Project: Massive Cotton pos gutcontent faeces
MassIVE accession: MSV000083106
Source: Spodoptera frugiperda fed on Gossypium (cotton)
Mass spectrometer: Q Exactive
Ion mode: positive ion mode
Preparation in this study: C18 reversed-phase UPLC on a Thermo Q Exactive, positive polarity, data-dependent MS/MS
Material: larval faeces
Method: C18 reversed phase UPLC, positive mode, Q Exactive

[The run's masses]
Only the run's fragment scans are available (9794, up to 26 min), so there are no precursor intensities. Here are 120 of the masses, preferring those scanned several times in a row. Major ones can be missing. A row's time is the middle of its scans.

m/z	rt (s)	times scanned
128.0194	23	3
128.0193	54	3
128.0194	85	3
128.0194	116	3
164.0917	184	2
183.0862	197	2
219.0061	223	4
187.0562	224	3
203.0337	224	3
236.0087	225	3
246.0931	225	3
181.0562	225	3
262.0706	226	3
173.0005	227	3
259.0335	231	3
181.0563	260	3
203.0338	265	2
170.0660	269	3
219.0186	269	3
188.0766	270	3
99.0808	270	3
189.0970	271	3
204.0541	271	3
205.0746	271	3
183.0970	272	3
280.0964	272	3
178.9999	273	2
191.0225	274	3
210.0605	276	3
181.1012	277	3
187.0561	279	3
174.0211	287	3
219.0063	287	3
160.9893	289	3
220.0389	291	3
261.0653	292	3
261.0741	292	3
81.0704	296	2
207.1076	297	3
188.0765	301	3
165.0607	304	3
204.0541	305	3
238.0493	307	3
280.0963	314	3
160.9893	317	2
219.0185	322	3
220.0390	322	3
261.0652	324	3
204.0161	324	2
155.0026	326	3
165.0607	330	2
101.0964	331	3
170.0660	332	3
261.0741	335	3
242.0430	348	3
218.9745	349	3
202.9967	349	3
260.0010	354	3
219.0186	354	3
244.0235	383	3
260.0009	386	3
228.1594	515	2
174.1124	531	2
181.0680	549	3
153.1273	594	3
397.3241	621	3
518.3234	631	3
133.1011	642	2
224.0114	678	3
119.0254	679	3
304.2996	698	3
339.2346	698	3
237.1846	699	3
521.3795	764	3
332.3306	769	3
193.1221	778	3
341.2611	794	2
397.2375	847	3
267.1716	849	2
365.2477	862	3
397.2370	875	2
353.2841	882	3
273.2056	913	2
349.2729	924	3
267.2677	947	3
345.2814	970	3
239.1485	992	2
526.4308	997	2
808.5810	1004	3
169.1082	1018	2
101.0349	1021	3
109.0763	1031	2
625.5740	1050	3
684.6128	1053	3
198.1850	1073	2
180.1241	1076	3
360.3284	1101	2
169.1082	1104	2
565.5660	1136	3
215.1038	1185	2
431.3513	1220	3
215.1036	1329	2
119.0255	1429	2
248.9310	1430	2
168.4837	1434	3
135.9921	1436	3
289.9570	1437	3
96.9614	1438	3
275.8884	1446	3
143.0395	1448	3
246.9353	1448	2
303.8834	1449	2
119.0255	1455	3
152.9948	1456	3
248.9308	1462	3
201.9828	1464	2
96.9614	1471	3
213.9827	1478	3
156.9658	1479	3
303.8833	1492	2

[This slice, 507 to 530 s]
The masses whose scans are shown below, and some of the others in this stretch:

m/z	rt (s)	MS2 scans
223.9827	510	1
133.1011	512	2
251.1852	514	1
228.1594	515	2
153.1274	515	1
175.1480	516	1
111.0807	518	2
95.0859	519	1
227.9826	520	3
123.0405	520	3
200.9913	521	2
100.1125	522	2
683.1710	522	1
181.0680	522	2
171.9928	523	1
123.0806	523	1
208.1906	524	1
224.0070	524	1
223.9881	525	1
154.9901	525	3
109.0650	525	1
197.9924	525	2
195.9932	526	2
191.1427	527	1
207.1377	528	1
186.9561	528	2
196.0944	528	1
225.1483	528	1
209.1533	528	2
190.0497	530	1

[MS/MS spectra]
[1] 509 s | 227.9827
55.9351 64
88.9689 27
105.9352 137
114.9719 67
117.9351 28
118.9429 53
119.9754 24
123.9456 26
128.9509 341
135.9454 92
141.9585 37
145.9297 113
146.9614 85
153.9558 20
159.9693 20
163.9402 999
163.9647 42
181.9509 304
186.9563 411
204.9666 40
Likely inorganic or metal-containing ion. (p = 0.80)

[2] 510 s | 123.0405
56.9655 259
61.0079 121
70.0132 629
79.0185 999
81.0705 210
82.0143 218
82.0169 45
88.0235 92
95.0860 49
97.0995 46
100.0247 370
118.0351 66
Likely magnesium adduct ion: MgC4H7N2O+. (p = 0.75)

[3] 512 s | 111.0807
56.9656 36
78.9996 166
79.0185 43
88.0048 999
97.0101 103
Tentative composition C7H11O+. This spectrum alone may not be enough to confirm it. Some main peaks are unassigned, so the spectrum may be mixed.

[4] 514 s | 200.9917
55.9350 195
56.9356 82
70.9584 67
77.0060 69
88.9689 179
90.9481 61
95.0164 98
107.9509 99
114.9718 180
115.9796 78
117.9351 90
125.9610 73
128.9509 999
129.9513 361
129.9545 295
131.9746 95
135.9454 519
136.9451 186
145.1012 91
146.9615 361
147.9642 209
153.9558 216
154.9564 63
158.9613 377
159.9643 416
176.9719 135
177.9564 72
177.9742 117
Likely inorganic or metal-containing ion. (p = 0.80)

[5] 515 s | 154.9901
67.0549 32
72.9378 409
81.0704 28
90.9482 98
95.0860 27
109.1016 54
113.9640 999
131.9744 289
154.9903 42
Likely inorganic or metal-containing ion. (p = 0.80)

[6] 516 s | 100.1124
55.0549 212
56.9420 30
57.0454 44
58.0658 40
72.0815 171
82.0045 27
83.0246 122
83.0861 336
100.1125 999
Ion C6H14N+, likely [M+H]+ of C6H13N; structure open. (p = 0.86). Likely class: Organonitrogen compounds.
Fragment ions:
55.0549 C4H7+
58.0658 C3H8N+
72.0815 C4H10N+
83.0861 C6H11+
100.1125 precursor
Ranked candidates for C6H13N [M+H]+:
Cyclohexylamine, NC1CCCCC1 (39%)
something else (61%)

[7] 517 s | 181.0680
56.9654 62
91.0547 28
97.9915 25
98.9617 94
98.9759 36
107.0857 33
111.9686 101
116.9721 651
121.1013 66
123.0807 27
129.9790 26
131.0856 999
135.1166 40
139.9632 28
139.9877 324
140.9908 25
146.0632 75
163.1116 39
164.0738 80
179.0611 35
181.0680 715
Low-mass fragments fit 131.0856 C10H11+, 121.1013 C9H13+.

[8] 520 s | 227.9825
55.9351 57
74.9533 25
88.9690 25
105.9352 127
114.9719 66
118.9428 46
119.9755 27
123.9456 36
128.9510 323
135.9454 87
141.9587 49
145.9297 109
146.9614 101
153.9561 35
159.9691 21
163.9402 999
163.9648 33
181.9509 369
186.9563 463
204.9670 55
Likely inorganic or metal-containing ion. (p = 0.80)

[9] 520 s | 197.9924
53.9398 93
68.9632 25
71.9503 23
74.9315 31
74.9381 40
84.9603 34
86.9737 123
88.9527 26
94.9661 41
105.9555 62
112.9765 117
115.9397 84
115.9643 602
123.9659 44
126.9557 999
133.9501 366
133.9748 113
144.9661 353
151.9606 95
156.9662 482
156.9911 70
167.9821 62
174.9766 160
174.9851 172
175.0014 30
Likely inorganic or metal-containing ion. (p = 0.80)

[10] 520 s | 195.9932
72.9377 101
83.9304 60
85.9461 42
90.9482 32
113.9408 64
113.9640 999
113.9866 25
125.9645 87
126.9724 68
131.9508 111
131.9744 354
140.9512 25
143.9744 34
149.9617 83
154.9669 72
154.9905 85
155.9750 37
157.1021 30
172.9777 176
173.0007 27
Likely inorganic or metal-containing ion. (p = 0.80)

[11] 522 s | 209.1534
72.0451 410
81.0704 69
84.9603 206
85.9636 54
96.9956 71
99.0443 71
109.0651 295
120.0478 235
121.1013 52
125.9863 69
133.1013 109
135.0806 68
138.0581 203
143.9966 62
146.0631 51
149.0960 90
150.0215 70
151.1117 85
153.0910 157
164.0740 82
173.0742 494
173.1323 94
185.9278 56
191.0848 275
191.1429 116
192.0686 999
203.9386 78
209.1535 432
Ion C13H21O2+, likely [M+H]+ of C13H20O2; structure open. Some main peaks are unassigned, so the spectrum may be mixed.

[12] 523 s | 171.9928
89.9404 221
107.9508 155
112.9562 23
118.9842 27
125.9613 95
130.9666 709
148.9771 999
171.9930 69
Likely inorganic or metal-containing ion. (p = 0.80)

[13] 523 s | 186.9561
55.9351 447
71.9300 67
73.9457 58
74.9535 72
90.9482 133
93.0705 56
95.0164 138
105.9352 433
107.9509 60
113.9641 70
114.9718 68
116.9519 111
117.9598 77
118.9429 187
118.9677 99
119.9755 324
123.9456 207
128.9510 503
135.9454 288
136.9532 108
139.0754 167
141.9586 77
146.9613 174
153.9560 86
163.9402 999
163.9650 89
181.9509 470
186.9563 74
Likely inorganic or metal-containing ion. (p = 0.80)

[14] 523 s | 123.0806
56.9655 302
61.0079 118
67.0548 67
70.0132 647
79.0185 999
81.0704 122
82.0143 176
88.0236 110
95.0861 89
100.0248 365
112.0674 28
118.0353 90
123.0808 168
Ion C8H11O+, likely [M+H]+ of C8H10O; structure open. Some main peaks are unassigned, so the spectrum may be mixed.

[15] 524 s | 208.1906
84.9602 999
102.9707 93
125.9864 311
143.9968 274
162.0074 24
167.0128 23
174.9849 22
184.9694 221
Likely inorganic or metal-containing ion. A better scan would help confirm this. (p = 0.78)

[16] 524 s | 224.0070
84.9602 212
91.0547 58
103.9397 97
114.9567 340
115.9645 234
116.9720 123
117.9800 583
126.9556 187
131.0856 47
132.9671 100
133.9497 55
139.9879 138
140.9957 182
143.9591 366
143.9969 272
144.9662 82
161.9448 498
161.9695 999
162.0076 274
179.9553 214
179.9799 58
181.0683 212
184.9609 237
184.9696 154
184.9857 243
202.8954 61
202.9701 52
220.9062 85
Likely inorganic or metal-containing ion. (p = 0.80)

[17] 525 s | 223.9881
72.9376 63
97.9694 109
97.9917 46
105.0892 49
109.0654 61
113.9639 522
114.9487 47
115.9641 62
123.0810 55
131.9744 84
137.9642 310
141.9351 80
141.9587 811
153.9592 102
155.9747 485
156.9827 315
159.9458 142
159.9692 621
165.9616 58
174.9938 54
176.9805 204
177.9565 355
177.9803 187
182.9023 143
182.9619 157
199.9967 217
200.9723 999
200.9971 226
Likely inorganic or metal-containing ion. (p = 0.80)

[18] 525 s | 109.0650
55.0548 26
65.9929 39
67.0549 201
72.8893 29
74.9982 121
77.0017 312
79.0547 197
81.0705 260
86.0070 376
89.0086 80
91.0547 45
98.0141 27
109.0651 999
Ion C7H9O+, likely [M+H]+ of C7H8O; structure open.

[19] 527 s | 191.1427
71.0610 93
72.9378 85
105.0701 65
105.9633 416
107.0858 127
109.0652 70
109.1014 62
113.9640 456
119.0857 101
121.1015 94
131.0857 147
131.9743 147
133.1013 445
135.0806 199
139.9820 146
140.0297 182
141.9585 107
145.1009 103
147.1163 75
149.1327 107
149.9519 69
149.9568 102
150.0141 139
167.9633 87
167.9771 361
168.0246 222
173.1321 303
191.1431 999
Ion formula C13H19O+; adduct and structure open. Another ion of the same compound would help confirm this.

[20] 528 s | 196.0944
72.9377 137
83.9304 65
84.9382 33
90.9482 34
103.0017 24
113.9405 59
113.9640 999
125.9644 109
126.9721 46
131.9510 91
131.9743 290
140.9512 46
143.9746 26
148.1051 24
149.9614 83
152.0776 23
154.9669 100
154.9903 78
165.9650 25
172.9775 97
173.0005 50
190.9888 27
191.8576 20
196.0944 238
Ion formula C8H15NNaO3+; adduct and structure open. Another ion of the same compound would help confirm this. Some main peaks are unassigned, so the spectrum may be mixed.

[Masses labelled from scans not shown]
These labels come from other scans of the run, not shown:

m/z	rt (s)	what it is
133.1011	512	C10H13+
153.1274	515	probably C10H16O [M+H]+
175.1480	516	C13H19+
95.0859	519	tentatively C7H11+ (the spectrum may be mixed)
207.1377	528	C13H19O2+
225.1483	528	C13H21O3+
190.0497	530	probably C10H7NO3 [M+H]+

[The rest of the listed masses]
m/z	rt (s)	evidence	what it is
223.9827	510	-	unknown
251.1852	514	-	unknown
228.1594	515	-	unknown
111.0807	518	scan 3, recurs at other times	tentatively C7H11O+ (the spectrum may be mixed) (perhaps background, or a peak's tail)
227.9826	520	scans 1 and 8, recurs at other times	probably an inorganic or metal-containing ion (perhaps background, or a peak's tail)
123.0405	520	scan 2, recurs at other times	probably a magnesium adduct ion (perhaps background, or a peak's tail)
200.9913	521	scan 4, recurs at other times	probably an inorganic or metal-containing ion (perhaps background, or a peak's tail)
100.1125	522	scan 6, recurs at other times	probably C6H13N [M+H]+ (perhaps background, or a peak's tail)
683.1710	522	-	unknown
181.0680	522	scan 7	unknown
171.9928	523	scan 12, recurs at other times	probably an inorganic or metal-containing ion (perhaps background, or a peak's tail)
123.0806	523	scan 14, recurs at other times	probably C8H10O [M+H]+ (the spectrum may be mixed) (perhaps background, or a peak's tail)
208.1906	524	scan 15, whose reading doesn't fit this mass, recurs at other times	unknown (perhaps background, or a peak's tail)
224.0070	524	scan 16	probably an inorganic or metal-containing ion
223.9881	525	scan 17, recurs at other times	probably an inorganic or metal-containing ion (perhaps background, or a peak's tail)
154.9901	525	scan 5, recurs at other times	probably an inorganic or metal-containing ion (perhaps background, or a peak's tail)
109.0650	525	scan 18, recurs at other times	probably C7H8O [M+H]+ (perhaps background, or a peak's tail)
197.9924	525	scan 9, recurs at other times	probably an inorganic or metal-containing ion (perhaps background, or a peak's tail)
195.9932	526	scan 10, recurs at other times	probably an inorganic or metal-containing ion (perhaps background, or a peak's tail)
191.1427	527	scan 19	probably C13H19O+
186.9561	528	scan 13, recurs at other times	probably an inorganic or metal-containing ion (perhaps background, or a peak's tail)
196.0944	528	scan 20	probably C8H15NNaO3+ (the spectrum may be mixed)
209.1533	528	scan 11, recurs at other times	probably C13H20O2 [M+H]+ (the spectrum may be mixed) (perhaps background, or a peak's tail)